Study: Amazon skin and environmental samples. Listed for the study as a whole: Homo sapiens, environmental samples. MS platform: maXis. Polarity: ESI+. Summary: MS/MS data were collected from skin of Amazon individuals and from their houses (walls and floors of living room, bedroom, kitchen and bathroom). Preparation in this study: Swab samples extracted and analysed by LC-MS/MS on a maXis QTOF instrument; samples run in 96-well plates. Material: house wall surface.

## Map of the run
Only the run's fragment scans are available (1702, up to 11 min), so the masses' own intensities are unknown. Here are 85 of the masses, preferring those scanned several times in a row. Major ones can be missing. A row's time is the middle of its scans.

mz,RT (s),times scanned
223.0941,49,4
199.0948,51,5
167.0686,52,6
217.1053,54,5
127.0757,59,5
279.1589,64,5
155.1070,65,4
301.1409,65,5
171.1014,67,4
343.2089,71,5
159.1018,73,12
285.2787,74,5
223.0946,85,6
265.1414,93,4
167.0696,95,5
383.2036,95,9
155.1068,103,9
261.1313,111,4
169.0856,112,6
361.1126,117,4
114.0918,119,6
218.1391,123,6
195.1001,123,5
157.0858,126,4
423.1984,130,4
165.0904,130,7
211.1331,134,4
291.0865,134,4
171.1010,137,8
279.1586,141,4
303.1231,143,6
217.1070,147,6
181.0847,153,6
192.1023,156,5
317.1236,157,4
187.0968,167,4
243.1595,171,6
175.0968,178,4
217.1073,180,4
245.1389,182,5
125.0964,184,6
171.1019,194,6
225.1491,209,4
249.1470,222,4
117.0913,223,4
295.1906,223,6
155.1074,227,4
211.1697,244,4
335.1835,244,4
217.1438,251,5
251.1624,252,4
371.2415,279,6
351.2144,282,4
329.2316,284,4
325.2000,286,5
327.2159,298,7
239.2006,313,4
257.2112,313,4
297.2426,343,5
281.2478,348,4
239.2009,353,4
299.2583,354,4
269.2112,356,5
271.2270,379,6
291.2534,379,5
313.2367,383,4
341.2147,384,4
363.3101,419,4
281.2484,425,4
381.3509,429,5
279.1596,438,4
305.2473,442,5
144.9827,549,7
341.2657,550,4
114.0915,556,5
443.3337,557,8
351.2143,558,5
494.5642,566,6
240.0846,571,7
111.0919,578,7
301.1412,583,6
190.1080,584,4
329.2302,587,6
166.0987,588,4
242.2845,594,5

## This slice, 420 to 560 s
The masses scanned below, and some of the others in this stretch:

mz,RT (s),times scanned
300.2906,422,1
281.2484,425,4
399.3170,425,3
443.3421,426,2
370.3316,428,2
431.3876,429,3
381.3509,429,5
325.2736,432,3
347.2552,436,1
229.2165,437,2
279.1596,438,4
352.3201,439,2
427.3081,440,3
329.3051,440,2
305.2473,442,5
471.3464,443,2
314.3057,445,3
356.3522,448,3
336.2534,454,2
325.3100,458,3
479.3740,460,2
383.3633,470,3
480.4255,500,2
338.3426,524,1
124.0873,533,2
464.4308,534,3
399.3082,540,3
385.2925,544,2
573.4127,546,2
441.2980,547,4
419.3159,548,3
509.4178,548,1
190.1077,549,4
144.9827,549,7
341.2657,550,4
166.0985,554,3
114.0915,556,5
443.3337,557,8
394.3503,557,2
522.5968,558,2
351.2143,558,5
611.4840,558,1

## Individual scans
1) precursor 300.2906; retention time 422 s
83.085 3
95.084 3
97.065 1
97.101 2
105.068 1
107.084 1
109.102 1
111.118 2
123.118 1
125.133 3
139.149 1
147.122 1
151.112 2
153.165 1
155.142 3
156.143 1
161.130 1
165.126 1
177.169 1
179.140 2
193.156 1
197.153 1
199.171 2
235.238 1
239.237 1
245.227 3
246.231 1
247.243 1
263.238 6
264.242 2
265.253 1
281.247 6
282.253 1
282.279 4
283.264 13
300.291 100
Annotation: Ion formula C18H38NO2+; adduct and structure open.
Peak formulas, by exact mass: 83.085 C6H11+; 97.065 C6H9O+; 97.101 C7H13+; 107.084 C8H11+; 109.102 C8H13+; 123.118 C9H15+; 125.133 C9H17+; 139.149 C10H19+; 151.112 C10H15O+; 153.165 C11H21+; 155.142 C10H19O+; 239.237 C16H31O+ (C2H7NO lost); 247.243 C18H31+ (2 H2O + NH3 lost); 265.253 C18H33O+ (H2O + NH3 lost); 282.279 C18H36NO+ (H2O lost); 283.264 C18H35O2+ (NH3 lost); 300.291 C18H38NO2+ (precursor)

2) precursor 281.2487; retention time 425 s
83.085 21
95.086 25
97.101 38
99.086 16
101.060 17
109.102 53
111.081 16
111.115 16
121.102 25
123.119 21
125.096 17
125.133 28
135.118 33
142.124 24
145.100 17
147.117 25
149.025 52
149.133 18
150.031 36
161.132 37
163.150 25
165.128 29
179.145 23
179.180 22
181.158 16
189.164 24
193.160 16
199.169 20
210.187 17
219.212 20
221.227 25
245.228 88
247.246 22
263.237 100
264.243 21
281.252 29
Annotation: Ion formula C18H33O2+; adduct and structure open.
Peak formulas, by exact mass: 83.085 C6H11+; 95.086 C7H11+; 97.101 C7H13+; 101.060 C5H9O2+; 111.081 C7H11O+; 125.096 C8H13O+; 125.133 C9H17+; 135.118 C10H15+; 145.100 C11H13+; 147.117 C11H15+; 149.133 C11H17+; 165.128 C11H17O+; 179.180 C13H23+; 181.158 C12H21O+; 193.160 C13H21O+ (C5H12O lost); 199.169 C12H23O2+ (C6H10 lost); 219.212 C16H27+ (C2H6O2 lost); 221.227 C16H29+ (C2H4O2 lost); 245.228 C18H29+ (2 H2O lost); 263.237 C18H31O+ (H2O lost)

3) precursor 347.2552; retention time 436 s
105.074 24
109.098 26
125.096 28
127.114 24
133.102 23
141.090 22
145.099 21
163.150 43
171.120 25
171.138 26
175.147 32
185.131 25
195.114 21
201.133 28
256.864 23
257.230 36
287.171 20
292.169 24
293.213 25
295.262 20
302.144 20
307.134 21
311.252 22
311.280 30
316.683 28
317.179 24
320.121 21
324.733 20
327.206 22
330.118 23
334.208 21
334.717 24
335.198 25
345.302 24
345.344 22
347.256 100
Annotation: Ion formula C20H36NaO3+; adduct and structure open. Another ion of the same compound would help confirm this. Some main peaks are unassigned, so the spectrum may be mixed.

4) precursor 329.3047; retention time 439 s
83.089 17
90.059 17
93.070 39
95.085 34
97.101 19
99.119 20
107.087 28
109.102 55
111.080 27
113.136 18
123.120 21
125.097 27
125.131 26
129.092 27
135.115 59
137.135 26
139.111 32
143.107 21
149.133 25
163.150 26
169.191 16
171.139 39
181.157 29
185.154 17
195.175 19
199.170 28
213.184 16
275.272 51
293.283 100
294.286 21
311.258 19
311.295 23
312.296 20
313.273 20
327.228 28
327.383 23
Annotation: C20H41O3+; most likely C20H40O3 as [M+H]+. No structure assigned. Likely class: Fatty Acyls.
Ranked candidates for C20H40O3 [M+H]+: 0.19 20-hydroxyicosanoic acid, O=C(O)CCCCCCCCCCCCCCCCCCCO; 0.04 13-hydroxyicosanoic acid, CCCCCCCC(O)CCCCCCCCCCCC(=O)O; 0.04 15-hydroxyicosanoic acid, CCCCCC(O)CCCCCCCCCCCCCC(=O)O; 0.04 11-hydroxyicosanoic acid, CCCCCCCCCC(O)CCCCCCCCCC(=O)O; 0.03 3-hydroxyeicosanoate, CCCCCCCCCCCCCCCCCC(O)CC(=O)O; 0.66 none of these
Peak formulas, by exact mass: 93.070 C7H9+; 95.085 C7H11+; 97.101 C7H13+; 107.087 C8H11+; 109.102 C8H13+; 111.080 C7H11O+; 129.092 C7H13O2+; 139.111 C9H15O+; 143.107 C8H15O2+; 149.133 C11H17+; 185.154 C11H21O2+; 199.170 C12H23O2+; 213.184 C13H25O2+; 275.272 C20H35+ (3 H2O lost); 293.283 C20H37O+ (2 H2O lost); 311.295 C20H39O2+ (H2O lost); 313.273 C19H37O3+ (CH4 lost)

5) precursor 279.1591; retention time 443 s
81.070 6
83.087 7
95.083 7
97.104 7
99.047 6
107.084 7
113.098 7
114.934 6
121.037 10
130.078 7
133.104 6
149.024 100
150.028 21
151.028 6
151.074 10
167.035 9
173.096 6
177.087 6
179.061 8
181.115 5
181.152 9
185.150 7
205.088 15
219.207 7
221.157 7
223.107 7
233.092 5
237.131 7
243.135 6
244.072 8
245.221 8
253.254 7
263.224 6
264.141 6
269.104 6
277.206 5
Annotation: C16H23O4+; most likely C16H22O4 as [M+H]+. No structure assigned.
Peak formulas, by exact mass: 81.070 C6H9+; 149.024 C8H5O3+; 151.074 C9H11O2+; 173.096 C12H13O+

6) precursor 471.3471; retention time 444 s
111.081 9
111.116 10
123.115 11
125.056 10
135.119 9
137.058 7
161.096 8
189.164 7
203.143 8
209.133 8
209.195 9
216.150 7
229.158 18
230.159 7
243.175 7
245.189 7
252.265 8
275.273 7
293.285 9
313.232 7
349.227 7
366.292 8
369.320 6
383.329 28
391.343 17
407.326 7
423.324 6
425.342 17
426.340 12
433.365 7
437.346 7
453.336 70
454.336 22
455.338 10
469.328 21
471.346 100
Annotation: Ion formula C30H47O4+; adduct and structure open.
Ranked candidates for C30H46O4 [M+H]+: 0.24 enoxolone, CC1(C(=O)O)CCC2(C)CCC3(C)C(=CC(=O)C4C5(C)CCC(O)C(C)(C)C5CCC43C)C2C1; 0.07 Gypsogenin, CC1(C)CCC2(C(=O)O)CCC3(C)C(=CCC4C5(C)CCC(O)C(C)(C=O)C5CCC43C)C2C1; 0.03 Benulin, C=C(C)C1CCC2(C(=O)O)CCC3(C)C(CCC4C56CCC(O)(OC5)C(C)(C)C6CCC43C)C12; 0.66 none of these
Peak formulas, by exact mass: 111.081 C7H11O+; 161.096 C11H13O+; 189.164 C14H21+; 203.143 C14H19O+; 209.133 C16H17+; 216.150 C15H20O+•; 229.158 C16H21O+; 243.175 C17H23O+; 245.189 C17H25O+; 275.273 C20H35+; 293.285 C20H37O+; 366.292 C26H38O+•; 383.329 C27H43O+ (C3H4O3 lost); 423.324 C29H43O2+ (CH4O2 lost); 425.342 C29H45O2+ (CH2O2 lost); 453.336 C30H45O3+ (H2O lost); 471.346 C30H47O4+ (precursor)

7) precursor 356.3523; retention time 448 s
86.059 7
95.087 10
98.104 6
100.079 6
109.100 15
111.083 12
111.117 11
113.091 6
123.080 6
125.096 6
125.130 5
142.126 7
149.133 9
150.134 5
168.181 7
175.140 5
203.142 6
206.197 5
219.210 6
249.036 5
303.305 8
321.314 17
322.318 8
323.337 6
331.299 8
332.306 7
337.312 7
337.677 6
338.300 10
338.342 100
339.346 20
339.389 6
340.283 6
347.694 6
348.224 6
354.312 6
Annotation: Ion formula C22H46NO2+; adduct and structure open.
Peak formulas, by exact mass: 86.059 C4H8NO+; 109.100 C8H13+; 111.117 C8H15+; 123.080 C8H11O+; 125.096 C8H13O+; 149.133 C11H17+; 303.305 C22H39+ (2 H2O + NH3 lost); 321.314 C22H41O+ (H2O + NH3 lost); 338.342 C22H44NO+ (H2O lost)

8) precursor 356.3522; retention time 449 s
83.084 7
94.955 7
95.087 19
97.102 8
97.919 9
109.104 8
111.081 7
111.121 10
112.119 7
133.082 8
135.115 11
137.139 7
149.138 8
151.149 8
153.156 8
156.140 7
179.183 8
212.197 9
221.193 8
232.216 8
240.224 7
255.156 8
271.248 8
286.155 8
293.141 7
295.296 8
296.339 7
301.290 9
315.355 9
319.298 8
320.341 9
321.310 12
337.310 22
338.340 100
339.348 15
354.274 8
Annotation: Ion formula C22H46NO2+; adduct and structure open.
Peak formulas, by exact mass: 111.081 C7H11O+; 338.340 C22H44NO+ (H2O lost)

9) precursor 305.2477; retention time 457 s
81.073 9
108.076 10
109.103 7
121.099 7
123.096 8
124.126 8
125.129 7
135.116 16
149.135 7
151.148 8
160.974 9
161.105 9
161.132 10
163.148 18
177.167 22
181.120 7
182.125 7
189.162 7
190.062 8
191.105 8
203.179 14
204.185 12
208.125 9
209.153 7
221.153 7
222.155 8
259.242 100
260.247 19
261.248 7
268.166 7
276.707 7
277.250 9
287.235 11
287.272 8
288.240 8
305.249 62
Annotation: Ion formula C20H33O2+; adduct and structure open.
Peak formulas, by exact mass: 135.116 C10H15+; 151.148 C11H19+; 161.132 C12H17+; 163.148 C12H19+; 203.179 C15H23+; 209.153 C13H21O2+ (C7H12 lost); 221.153 C14H21O2+ (C6H12 lost); 259.242 C19H31+ (CH2O2 lost); 287.235 C20H31O+ (H2O lost); 305.249 C20H33O2+ (precursor)

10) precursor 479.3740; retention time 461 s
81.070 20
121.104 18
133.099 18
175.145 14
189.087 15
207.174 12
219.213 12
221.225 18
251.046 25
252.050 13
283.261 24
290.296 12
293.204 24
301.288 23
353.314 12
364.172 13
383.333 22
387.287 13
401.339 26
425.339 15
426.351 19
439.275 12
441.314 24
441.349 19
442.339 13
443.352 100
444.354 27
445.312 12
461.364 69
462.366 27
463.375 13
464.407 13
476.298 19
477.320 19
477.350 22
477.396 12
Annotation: Ion formula C29H51O5+; adduct and structure open.

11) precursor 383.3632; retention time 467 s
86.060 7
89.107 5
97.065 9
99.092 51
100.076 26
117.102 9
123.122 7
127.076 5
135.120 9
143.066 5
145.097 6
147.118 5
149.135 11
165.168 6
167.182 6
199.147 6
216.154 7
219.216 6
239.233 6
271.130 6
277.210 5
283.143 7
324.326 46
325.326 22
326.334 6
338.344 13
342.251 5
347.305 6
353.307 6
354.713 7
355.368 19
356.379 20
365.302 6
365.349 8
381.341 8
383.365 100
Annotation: Tentative composition C23H47N2O2+.
Peak formulas, by exact mass: 86.060 C4H8NO+; 89.107 C4H13N2+; 97.065 C6H9O+; 99.092 C5H11N2+; 100.076 C5H10NO+; 117.102 C5H13N2O+; 127.076 C7H11O2+; 145.097 C6H13N2O2+; 147.118 C11H15+; 199.147 C15H19+; 324.326 C21H42NO+ (C2H5NO lost); 338.344 C22H44NO+ (CH3NO lost); 355.368 C22H47N2O+ (CO lost); 383.365 C23H47N2O2+ (precursor)

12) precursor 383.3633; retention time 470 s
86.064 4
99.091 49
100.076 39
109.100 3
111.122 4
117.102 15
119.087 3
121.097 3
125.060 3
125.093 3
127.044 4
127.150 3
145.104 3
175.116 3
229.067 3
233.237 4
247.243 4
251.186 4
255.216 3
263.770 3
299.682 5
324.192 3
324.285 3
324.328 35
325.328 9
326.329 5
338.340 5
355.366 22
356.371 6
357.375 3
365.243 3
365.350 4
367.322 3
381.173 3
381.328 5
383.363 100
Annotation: C23H47N2O2+; most likely C23H46N2O2 as [M+H]+. No structure assigned.
Peak formulas, by exact mass: 99.091 C5H11N2+; 100.076 C5H10NO+; 117.102 C5H13N2O+; 121.097 C4H13N2O2+; 125.060 C7H9O2+; 324.328 C21H42NO+ (C2H5NO lost); 338.340 C22H44NO+ (CH3NO lost); 355.366 C22H47N2O+ (CO lost); 383.363 C23H47N2O2+ (precursor)

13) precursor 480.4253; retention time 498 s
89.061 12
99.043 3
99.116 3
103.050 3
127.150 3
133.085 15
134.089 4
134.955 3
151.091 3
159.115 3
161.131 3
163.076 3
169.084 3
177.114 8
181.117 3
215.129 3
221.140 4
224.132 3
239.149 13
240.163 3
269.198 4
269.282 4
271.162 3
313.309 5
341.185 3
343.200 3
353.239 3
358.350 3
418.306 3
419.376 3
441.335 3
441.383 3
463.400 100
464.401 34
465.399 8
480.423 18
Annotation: C26H58NO6+; most likely C26H54O6 as [M+NH4]+. No structure assigned.
Ranked candidates for C26H54O6 [M+NH4]+: 0.46 2-[2-[2-[2-(2-hexadecoxyethoxy)ethoxy]ethoxy]ethoxy]ethanol, CCCCCCCCCCCCCCCCOCCOCCOCCOCCOCCO; 0.54 none of these
Peak formulas, by exact mass: 239.149 C10H23O6+; 463.400 C26H55O6+ (NH3 lost); 480.423 C26H58NO6+ (precursor)

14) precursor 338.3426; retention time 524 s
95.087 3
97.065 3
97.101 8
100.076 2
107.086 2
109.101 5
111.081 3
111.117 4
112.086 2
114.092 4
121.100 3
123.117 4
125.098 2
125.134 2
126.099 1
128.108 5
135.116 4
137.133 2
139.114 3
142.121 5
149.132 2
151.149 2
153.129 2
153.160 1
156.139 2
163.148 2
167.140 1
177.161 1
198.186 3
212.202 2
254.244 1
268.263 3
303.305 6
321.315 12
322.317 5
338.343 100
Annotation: C22H44NO+; most likely C22H43NO as [M+H]+. No structure assigned. Likely class: Fatty Acyls.
Peak formulas, by exact mass: 95.087 C7H11+; 97.065 C6H9O+; 97.101 C7H13+; 100.076 C5H10NO+; 107.086 C8H11+; 109.101 C8H13+; 111.081 C7H11O+; 111.117 C8H15+; 114.092 C6H12NO+; 123.117 C9H15+; 128.108 C7H14NO+; 135.116 C10H15+; 137.133 C10H17+; 149.132 C11H17+; 151.149 C11H19+; 156.139 C9H18NO+; 163.148 C12H19+; 198.186 C12H24NO+; 212.202 C13H26NO+; 268.263 C17H34NO+ (C5H10 lost); 303.305 C22H39+ (H2O + NH3 lost); 321.315 C22H41O+ (NH3 lost); 338.343 C22H44NO+ (precursor)

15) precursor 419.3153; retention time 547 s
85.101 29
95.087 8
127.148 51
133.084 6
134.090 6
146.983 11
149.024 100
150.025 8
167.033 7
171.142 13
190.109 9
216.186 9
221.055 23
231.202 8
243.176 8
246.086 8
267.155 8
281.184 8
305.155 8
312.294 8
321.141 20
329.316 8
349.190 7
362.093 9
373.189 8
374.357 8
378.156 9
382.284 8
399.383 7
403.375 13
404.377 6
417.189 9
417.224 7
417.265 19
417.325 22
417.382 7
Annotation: Ion formula C26H43O4+; adduct and structure open.
Ranked candidates for C26H42O4 [M+H]+: 0.09 Diisononyl phthalate, CC(C)CCCCCCOC(=O)c1ccccc1C(=O)OCCCCCCC(C)C; 0.05 Octyl decyl phthalate, CCCCCCCCCCOC(=O)c1ccccc1C(=O)OCCCCCCCC; 0.03 bis(2-ethylheptyl) benzene-1,2-dicarboxylate, CCCCCC(CC)COC(=O)c1ccccc1C(=O)OCC(CC)CCCCC; 0.03 Bis(3,5,5-trimethylhexyl) phthalate, CC(CCOC(=O)c1ccccc1C(=O)OCCC(C)CC(C)(C)C)CC(C)(C)C; 0.80 none of these
Peak formulas, by exact mass: 85.101 C6H13+; 127.148 C9H19+; 149.024 C8H5O3+; 167.033 C8H7O4+; 243.176 C17H23O+

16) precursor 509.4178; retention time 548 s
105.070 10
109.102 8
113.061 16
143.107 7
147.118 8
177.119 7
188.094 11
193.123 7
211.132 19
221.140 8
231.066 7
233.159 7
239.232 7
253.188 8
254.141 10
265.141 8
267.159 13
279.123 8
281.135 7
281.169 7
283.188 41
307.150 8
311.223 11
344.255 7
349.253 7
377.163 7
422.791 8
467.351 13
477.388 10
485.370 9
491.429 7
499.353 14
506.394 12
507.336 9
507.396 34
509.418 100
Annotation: Low-mass fragments fit 109.102 C8H13+, 105.070 C8H9+. No formula scored well. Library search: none.

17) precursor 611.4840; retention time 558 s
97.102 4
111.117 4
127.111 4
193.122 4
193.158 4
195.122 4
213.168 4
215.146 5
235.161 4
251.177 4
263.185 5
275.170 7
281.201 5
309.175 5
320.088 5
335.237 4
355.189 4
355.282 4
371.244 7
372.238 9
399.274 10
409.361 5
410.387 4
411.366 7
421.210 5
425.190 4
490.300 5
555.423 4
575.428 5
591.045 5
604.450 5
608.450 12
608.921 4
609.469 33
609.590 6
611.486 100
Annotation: Losses from the precursor: C4H8 to 555.423. Low-mass fragments fit 111.117 C8H15+, 97.102 C7H13+. No formula scored well. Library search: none.

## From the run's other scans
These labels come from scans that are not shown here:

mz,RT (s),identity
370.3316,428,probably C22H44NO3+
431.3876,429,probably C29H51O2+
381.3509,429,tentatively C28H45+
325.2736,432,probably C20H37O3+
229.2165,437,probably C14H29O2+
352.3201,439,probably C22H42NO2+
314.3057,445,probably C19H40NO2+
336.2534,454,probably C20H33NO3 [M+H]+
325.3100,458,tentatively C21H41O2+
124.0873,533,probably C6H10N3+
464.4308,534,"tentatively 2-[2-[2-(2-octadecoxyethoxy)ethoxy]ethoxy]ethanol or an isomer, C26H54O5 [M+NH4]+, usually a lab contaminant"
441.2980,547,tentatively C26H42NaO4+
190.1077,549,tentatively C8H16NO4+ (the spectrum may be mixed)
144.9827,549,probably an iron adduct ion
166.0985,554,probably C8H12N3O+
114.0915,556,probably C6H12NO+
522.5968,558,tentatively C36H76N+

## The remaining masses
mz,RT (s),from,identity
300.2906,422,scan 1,C18H38NO2+
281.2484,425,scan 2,C18H33O2+
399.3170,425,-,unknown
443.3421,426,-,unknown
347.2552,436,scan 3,probably C20H36NaO3+ (the spectrum may be mixed)
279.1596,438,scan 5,probably C16H22O4 [M+H]+
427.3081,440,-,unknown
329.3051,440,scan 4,probably C20H40O3 [M+H]+
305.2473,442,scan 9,C20H33O2+
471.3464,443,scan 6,C30H47O4+
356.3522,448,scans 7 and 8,C22H46NO2+
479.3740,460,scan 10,probably C29H51O5+
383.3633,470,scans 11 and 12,probably C23H46N2O2 [M+H]+
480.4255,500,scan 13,probably C26H54O6 [M+NH4]+
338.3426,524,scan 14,probably C22H43NO [M+H]+
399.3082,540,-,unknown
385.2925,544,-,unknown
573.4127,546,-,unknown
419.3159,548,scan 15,C26H43O4+
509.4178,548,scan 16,unknown
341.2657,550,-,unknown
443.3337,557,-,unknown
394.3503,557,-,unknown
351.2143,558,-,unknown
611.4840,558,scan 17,unknown